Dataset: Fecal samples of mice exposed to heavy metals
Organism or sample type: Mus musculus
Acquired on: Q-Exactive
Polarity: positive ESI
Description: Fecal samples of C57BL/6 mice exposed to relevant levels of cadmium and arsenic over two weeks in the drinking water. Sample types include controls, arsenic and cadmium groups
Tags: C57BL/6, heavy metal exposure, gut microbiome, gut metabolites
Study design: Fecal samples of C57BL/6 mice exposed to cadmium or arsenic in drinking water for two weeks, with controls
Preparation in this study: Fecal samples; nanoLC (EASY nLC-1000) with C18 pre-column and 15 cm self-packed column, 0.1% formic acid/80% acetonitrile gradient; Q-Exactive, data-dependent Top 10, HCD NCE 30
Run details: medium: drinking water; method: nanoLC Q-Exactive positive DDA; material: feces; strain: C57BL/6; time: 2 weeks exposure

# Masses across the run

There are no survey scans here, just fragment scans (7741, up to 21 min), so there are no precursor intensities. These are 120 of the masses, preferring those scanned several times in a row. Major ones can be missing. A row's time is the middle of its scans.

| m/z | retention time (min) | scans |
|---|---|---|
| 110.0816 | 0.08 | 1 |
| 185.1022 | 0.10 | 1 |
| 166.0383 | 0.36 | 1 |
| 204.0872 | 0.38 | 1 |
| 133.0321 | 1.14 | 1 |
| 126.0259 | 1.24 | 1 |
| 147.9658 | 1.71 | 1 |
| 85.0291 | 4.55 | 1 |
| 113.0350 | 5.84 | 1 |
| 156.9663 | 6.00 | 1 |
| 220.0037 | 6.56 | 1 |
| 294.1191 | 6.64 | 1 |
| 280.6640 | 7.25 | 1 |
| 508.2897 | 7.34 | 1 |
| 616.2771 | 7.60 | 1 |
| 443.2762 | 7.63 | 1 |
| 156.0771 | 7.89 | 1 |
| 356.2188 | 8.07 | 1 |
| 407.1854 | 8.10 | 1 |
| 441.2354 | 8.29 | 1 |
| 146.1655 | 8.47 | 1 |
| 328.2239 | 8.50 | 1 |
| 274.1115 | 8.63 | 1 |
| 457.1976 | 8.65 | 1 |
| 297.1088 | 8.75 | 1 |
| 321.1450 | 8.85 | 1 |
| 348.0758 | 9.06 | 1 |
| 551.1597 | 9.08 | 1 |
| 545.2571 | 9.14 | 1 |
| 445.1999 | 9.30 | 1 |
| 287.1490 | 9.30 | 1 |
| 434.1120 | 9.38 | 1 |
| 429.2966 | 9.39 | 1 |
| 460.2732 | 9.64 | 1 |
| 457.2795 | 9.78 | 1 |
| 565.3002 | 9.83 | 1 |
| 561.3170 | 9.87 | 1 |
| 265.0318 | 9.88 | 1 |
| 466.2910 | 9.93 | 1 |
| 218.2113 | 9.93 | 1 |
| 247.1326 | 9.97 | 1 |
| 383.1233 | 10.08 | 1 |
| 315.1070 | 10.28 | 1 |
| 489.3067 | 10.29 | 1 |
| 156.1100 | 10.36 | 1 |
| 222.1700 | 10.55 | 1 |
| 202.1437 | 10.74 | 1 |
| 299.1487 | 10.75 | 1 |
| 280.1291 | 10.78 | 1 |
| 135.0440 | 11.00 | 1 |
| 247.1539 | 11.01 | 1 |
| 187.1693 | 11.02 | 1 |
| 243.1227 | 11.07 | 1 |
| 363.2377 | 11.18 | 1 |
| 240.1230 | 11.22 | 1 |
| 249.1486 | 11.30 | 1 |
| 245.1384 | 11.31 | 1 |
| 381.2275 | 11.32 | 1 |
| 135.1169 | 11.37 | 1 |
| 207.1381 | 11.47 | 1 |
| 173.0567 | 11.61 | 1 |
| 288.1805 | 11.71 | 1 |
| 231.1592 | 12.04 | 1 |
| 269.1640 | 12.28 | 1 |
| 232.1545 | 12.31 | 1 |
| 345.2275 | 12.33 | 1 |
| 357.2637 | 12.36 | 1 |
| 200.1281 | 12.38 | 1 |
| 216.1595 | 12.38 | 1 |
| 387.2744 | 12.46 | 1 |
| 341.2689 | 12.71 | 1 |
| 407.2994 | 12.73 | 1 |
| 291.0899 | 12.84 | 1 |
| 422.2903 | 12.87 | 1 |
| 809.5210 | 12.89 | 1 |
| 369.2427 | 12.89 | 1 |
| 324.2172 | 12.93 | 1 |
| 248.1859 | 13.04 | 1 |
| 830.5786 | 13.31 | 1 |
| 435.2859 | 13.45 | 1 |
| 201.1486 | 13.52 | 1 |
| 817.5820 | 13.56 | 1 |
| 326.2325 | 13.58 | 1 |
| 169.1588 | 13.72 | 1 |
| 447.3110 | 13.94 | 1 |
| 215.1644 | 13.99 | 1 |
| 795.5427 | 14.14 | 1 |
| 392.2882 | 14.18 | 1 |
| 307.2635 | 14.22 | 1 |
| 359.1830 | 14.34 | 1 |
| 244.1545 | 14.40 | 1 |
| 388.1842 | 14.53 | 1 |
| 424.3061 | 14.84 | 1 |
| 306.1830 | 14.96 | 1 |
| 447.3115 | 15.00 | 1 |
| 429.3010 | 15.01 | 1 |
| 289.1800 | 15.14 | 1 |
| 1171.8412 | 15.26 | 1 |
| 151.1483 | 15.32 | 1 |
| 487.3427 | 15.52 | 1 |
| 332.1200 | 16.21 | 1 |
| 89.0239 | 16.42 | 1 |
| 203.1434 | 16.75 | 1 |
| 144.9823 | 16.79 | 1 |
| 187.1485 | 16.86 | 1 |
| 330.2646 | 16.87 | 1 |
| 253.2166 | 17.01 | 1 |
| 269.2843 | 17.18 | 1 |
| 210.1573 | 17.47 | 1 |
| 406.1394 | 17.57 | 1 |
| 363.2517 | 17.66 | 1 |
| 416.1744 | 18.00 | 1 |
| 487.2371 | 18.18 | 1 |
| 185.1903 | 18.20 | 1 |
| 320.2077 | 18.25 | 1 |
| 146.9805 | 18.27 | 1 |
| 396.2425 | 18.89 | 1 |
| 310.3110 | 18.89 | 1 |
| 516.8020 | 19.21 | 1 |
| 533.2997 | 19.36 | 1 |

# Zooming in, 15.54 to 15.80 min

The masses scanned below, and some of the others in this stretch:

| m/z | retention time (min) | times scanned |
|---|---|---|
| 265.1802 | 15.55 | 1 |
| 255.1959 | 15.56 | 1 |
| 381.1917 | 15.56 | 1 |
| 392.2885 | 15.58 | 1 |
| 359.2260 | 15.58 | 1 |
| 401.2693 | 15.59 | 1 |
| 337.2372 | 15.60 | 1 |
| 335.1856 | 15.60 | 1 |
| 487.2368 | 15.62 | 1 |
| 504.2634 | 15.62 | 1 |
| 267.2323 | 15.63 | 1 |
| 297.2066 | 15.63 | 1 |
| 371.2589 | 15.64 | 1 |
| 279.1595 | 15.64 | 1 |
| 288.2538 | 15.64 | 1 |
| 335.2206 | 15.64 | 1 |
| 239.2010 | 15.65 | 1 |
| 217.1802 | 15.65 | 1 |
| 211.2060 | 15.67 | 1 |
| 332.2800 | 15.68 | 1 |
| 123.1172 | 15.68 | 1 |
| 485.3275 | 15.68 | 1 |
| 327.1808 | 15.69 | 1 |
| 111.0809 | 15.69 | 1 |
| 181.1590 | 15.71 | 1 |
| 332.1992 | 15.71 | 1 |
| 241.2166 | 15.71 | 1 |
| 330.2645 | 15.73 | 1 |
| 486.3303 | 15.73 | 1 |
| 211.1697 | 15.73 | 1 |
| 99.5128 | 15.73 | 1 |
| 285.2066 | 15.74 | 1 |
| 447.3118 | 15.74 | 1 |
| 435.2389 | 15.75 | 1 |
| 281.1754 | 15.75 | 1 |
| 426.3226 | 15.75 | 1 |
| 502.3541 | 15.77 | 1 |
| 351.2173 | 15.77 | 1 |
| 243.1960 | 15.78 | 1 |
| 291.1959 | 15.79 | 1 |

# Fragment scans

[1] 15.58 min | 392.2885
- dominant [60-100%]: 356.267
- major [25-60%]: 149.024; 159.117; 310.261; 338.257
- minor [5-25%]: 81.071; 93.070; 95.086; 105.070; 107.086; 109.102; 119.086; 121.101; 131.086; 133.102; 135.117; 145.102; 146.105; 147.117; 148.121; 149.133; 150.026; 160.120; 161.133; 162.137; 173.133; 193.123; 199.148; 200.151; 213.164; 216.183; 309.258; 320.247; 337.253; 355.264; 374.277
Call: The ion is C24H39O4+. Likely class: Steroids and steroid derivatives. What was isolated is the M+1 isotope of that ion.

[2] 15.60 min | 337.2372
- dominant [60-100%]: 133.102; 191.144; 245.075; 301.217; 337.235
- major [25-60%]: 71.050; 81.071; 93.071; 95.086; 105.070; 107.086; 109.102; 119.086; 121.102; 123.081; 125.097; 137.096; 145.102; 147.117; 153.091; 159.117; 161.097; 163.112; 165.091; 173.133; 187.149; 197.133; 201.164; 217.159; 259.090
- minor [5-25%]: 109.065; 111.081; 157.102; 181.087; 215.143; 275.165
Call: Losses from the precursor: 2 H2O to 301.217. By mass alone: 173.133 C13H17+, 159.117 C12H15+, 147.117 C11H15+, 145.102 C11H13+, 133.102 C10H13+, 121.102 C9H13+, 119.086 C9H11+, 111.081 C7H11O+, 109.102 C8H13+, 109.065 C7H9O+, 107.086 C8H11+, 105.070 C8H9+, 95.086 C7H11+, 93.071 C7H9+, 81.071 C6H9+, 71.050 C4H7O+.

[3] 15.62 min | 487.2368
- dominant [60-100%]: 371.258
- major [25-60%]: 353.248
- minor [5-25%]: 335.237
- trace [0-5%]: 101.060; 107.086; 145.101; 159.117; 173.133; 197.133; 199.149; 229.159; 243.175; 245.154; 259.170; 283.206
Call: Ion formula probably C24H39O8S+.

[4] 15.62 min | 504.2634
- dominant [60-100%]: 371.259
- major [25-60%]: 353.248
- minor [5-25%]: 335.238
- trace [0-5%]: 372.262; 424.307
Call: Ion formula probably C24H42NO8S+.

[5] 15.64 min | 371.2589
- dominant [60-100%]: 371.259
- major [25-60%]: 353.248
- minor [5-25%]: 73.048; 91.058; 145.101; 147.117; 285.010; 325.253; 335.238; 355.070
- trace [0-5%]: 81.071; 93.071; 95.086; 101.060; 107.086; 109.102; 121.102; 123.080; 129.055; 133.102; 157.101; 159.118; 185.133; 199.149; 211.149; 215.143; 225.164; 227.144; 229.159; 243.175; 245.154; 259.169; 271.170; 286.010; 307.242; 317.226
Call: Likely formula C24H38O5 ([M+H-2H2O]+, ion C24H35O3+). A better scan would help confirm this.
Peaks: 81.071 C6H9+; 93.071 C7H9+; 95.086 C7H11+; 101.060 C5H9O2+; 107.086 C8H11+; 109.102 C8H13+; 121.102 C9H13+; 123.080 C8H11O+; 129.055 C6H9O3+; 133.102 C10H13+; 145.101 C11H13+; 147.117 C11H15+; 157.101 C12H13+; 159.118 C12H15+; 185.133 C14H17+; 199.149 C15H19+; 211.149 C16H19+; 215.143 C15H19O+; 225.164 C17H21+; 227.144 C16H19O+; 229.159 C16H21O+; 243.175 C17H23O+; 245.154 C16H21O2+; 259.169 C17H23O2+; 271.170 C18H23O2+; 307.242 C23H31+ (CH2O2 + H2O lost); 317.226 C24H29+ (3 H2O lost); 325.253 C23H33O+ (CH2O2 lost); 335.238 C24H31O+ (2 H2O lost); 353.248 C24H33O2+ (H2O lost); 371.259 C24H35O3+ (precursor)

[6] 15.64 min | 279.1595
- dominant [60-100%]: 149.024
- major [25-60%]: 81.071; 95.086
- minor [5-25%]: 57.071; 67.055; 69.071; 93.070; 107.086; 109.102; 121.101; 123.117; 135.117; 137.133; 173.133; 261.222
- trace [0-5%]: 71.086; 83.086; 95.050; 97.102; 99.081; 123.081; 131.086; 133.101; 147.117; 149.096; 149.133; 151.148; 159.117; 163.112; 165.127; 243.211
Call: [M+H]+ of C16H22O4; a weak lead is Dibutyl phthalate, CCCCOC(=O)c1ccccc1C(=O)OCCCC or something close to it. Likely class: Benzene and substituted derivatives.
Peaks: 57.071 C4H9+; 67.055 C5H7+; 69.071 C5H9+; 81.071 C6H9+; 93.070 C7H9+; 95.086 C7H11+; 107.086 C8H11+; 109.102 C8H13+; 121.101 C9H13+; 123.081 C8H11O+; 123.117 C9H15+; 135.117 C10H15+; 137.133 C10H17+; 149.024 C8H5O3+; 149.096 C10H13O+; 149.133 C11H17+; 173.133 C13H17+

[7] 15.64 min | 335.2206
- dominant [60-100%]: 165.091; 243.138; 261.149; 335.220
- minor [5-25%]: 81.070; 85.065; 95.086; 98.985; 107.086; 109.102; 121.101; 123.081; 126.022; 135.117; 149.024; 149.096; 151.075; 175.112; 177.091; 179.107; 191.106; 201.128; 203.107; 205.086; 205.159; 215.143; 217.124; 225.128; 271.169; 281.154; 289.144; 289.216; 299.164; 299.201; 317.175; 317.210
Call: Candidate ion formulas, none certain: C20H31O4+ 0.72. Top candidate: [M+H]+ of C20H30O4. Assuming C20H31O4+: fragment formulas: 299.201 C20H27O2+, 289.216 C19H29O2+, 271.169 C18H23O2+, 261.149 C16H21O3+, 217.124 C14H17O2+, 215.143 C15H19O+, 205.159 C14H21O+, 205.086 C12H13O3+, 203.107 C13H15O2+, 201.128 C14H17O+, 191.106 C12H15O2+, 179.107 C11H15O2+, 177.091 C11H13O2+, 175.112 C12H15O+, 165.091 C10H13O2+, 151.075 C9H11O2+, 149.096 C10H13O+, 149.024 C8H5O3+, 135.117 C10H15+, 123.081 C8H11O+, 121.101 C9H13+, 109.102 C8H13+, 107.086 C8H11+, 95.086 C7H11+, 85.065 C5H9O+, 81.070 C6H9+.

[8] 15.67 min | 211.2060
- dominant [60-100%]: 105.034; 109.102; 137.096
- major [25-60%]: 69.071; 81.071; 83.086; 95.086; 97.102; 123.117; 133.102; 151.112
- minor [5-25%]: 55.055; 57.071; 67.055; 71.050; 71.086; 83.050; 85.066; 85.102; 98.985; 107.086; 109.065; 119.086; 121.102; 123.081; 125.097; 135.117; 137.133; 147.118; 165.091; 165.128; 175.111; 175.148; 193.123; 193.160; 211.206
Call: Likely formula C14H26O ([M+H]+, ion C14H27O+).
Peaks: 55.055 C4H7+; 57.071 C4H9+; 67.055 C5H7+; 69.071 C5H9+; 71.050 C4H7O+; 71.086 C5H11+; 81.071 C6H9+; 83.050 C5H7O+; 83.086 C6H11+; 85.066 C5H9O+; 85.102 C6H13+; 95.086 C7H11+; 97.102 C7H13+; 107.086 C8H11+; 109.102 C8H13+; 123.117 C9H15+ (C5H12O lost); 125.097 C8H13O+ (C6H14 lost); 137.133 C10H17+ (C4H10O lost); 211.206 C14H27O+ (precursor)

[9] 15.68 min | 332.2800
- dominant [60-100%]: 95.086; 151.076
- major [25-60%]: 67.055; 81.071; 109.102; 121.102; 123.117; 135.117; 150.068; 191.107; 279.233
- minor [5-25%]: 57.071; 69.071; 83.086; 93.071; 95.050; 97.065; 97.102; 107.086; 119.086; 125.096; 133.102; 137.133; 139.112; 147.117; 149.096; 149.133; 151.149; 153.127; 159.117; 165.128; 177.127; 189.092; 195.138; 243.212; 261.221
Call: Likely formula C18H34O4 ([M+NH4]+, ion C18H38NO4+).
Peaks: 57.071 C4H9+; 67.055 C5H7+; 69.071 C5H9+; 81.071 C6H9+; 83.086 C6H11+; 93.071 C7H9+; 95.050 C6H7O+; 95.086 C7H11+; 97.065 C6H9O+; 97.102 C7H13+; 107.086 C8H11+; 109.102 C8H13+; 119.086 C9H11+; 121.102 C9H13+; 123.117 C9H15+; 125.096 C8H13O+; 133.102 C10H13+; 135.117 C10H15+; 137.133 C10H17+; 139.112 C9H15O+; 147.117 C11H15+; 149.096 C10H13O+; 149.133 C11H17+; 151.076 C9H11O2+; 151.149 C11H19+; 153.127 C10H17O+; 159.117 C12H15+; 165.128 C11H17O+; 177.127 C12H17O+; 243.212 C18H27+; 261.221 C18H29O+; 279.233 C18H31O2+ (2 H2O + NH3 lost)

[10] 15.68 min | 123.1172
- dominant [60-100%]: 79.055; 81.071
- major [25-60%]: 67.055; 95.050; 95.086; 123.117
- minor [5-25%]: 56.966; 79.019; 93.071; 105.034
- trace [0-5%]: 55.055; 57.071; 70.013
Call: The ion is C9H15+. A better scan would help confirm this.
Peaks: 67.055 C5H7+ (C4H8 lost); 79.055 C6H7+ (C3H8 lost); 81.071 C6H9+ (C3H6 lost); 93.071 C7H9+ (C2H6 lost); 95.086 C7H11+ (C2H4 lost); 123.117 C9H15+ (precursor)

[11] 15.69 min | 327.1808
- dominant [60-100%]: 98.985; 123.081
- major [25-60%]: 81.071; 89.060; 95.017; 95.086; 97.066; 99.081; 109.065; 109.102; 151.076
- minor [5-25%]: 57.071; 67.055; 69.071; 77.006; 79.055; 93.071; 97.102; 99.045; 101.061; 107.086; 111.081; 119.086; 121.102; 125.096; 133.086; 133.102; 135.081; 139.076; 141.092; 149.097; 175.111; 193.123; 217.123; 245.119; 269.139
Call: By mass alone: 133.102 C10H13+, 121.102 C9H13+, 119.086 C9H11+, 109.102 C8H13+, 107.086 C8H11+, 101.061 C5H9O2+, 99.081 C6H11O+, 99.045 C5H7O2+, 97.102 C7H13+, 97.066 C6H9O+, 95.086 C7H11+, 93.071 C7H9+, 89.060 C4H9O2+, 81.071 C6H9+, 79.055 C6H7+, 69.071 C5H9+, 67.055 C5H7+, 57.071 C4H9+. Possible markers: 89.060 (polyethylene glycol unit).

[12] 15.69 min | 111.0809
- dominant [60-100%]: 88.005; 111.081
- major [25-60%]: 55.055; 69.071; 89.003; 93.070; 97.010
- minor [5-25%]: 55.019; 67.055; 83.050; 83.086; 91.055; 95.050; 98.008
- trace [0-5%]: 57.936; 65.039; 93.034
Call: The ion is C7H11O+.

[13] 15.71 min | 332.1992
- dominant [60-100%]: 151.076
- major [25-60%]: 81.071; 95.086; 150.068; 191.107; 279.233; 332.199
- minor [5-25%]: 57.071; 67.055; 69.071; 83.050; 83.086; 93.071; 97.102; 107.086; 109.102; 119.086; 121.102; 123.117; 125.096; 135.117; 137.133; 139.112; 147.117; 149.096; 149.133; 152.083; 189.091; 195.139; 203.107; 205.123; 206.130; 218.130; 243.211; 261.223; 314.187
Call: By mass alone: 149.133 C11H17+, 147.117 C11H15+, 137.133 C10H17+, 135.117 C10H15+, 123.117 C9H15+, 121.102 C9H13+, 119.086 C9H11+, 109.102 C8H13+, 107.086 C8H11+, 97.102 C7H13+, 95.086 C7H11+, 93.071 C7H9+, 83.086 C6H11+, 83.050 C5H7O+, 81.071 C6H9+, 69.071 C5H9+, 67.055 C5H7+, 57.071 C4H9+.

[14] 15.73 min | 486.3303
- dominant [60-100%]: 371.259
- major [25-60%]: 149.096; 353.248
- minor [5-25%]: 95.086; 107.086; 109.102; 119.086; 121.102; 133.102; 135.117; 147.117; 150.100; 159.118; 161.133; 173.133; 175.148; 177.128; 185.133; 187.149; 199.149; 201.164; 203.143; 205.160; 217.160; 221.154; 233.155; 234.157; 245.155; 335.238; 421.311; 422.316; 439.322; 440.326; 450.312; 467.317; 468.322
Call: Likely formula C30H44O5 ([M+H]+, ion C30H45O5+). What was isolated is the M+1 isotope of that ion.

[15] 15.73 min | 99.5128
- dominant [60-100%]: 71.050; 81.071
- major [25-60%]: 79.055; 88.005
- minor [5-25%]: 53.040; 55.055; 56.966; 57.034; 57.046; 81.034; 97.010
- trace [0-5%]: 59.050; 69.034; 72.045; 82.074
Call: Not annotated.

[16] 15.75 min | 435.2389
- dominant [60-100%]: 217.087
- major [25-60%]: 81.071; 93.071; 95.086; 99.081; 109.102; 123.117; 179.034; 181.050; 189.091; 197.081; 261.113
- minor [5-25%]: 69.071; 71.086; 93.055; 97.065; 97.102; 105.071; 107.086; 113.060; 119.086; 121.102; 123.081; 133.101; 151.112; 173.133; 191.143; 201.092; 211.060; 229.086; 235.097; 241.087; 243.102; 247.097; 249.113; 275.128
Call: Ion formula probably C24H35O7+.
Peaks: 69.071 C5H9+; 71.086 C5H11+; 81.071 C6H9+; 93.055 C3H9O3+; 93.071 C7H9+; 95.086 C7H11+; 97.065 C6H9O+; 97.102 C7H13+; 99.081 C6H11O+; 105.071 C8H9+; 107.086 C8H11+; 109.102 C8H13+; 113.060 C6H9O2+; 119.086 C9H11+; 121.102 C9H13+; 123.081 C8H11O+; 123.117 C9H15+; 133.101 C10H13+; 151.112 C10H15O+; 173.133 C13H17+; 179.034 C9H7O4+; 181.050 C9H9O4+; 189.091 C12H13O2+; 191.143 C13H19O+; 197.081 C10H13O4+; 201.092 C13H13O2+; 211.060 C10H11O5+; 217.087 C13H13O3+; 229.086 C14H13O3+; 235.097 C13H15O4+; 243.102 C15H15O3+; 247.097 C14H15O4+; 249.113 C14H17O4+; 261.113 C15H17O4+; 275.128 C16H19O4+

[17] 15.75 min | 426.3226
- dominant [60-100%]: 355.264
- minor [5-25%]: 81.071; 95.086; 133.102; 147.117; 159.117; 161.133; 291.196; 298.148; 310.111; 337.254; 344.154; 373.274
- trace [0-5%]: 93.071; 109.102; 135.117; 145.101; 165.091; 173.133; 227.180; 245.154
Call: Likely Muricholic acid, CC(CCC(=O)O)C1CCC2C3C(O)C(O)C4CC(O)CCC4(C)C3CCC12C (C24H40O5, [M+NH4]+).
Candidates for C24H40O5 [M+NH4]+, with the chance of each: Muricholic acid, CC(CCC(=O)O)C1CCC2C3C(O)C(O)C4CC(O)CCC4(C)C3CCC12C, p=0.70; CC(CCC(=O)O)C1CCC2C3C(O)CC4CC(O)CCC4(C)C3C(O)CC12C, p=0.05; other, p=0.25
Peaks: 81.071 C6H9+; 95.086 C7H11+; 133.102 C10H13+; 147.117 C11H15+; 159.117 C12H15+; 161.133 C12H17+; 337.254 C24H33O+; 355.264 C24H35O2+; 373.274 C24H37O3+ (2 H2O + NH3 lost)

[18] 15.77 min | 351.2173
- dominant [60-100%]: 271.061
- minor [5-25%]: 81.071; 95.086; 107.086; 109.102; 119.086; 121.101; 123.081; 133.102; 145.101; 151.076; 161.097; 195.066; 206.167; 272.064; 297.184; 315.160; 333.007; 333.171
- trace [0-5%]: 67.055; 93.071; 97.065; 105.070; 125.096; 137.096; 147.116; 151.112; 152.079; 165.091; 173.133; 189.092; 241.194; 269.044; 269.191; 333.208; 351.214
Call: The ion is C20H31O5+. Much of the strong signal is not assigned to this ion.

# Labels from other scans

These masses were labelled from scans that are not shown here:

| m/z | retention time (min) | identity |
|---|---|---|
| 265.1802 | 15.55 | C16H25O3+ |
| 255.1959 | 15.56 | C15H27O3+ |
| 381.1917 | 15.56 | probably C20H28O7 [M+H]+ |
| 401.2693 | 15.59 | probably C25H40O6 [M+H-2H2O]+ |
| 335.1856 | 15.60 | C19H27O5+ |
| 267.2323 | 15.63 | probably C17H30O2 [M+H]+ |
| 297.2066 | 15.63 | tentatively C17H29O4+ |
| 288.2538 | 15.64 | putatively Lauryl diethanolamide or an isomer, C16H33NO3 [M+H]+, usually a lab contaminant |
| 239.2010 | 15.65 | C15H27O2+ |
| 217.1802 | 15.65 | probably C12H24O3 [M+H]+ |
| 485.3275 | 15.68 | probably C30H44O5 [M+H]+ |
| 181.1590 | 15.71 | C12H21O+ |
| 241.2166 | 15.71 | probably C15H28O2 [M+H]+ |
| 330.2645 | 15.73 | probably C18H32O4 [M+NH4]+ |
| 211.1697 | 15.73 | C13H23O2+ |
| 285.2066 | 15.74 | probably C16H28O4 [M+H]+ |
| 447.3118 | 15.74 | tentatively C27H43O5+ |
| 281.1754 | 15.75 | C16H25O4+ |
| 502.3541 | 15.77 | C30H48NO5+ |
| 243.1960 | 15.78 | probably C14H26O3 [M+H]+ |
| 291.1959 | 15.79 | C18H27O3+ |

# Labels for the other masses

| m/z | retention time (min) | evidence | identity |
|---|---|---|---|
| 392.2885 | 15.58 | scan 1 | perhaps an isotope peak of C24H39O4+ |
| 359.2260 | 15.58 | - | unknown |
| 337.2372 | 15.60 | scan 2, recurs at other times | unknown (perhaps background, or a peak's tail) |
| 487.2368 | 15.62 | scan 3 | tentatively C24H39O8S+ |
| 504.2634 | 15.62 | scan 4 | tentatively C24H42NO8S+ |
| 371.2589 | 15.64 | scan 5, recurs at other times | probably C24H38O5 [M+H-2H2O]+ (perhaps background, or a peak's tail) |
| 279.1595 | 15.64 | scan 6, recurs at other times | tentatively Dibutyl phthalate or an isomer, C16H22O4 [M+H]+, usually a lab contaminant (perhaps background, or a peak's tail) |
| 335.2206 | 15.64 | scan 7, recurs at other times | unknown (perhaps background, or a peak's tail) |
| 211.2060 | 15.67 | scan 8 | probably C14H26O [M+H]+ |
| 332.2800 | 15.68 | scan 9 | probably C18H34O4 [M+NH4]+ |
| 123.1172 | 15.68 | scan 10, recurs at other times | probably C9H15+ (perhaps background, or a peak's tail) |
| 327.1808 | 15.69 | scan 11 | unknown |
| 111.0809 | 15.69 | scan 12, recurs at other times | probably C7H11O+ (perhaps background, or a peak's tail) |
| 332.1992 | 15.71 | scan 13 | unknown |
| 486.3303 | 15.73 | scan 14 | perhaps an isotope peak of C30H45O5+ |
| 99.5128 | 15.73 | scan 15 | unknown |
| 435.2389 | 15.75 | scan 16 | tentatively C24H35O7+ |
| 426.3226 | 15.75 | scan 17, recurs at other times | likely Muricholic acid, C24H40O5 [M+NH4]+ (perhaps background, or a peak's tail) |
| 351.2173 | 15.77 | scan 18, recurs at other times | probably C20H31O5+ (the spectrum may be mixed) (perhaps background, or a peak's tail) |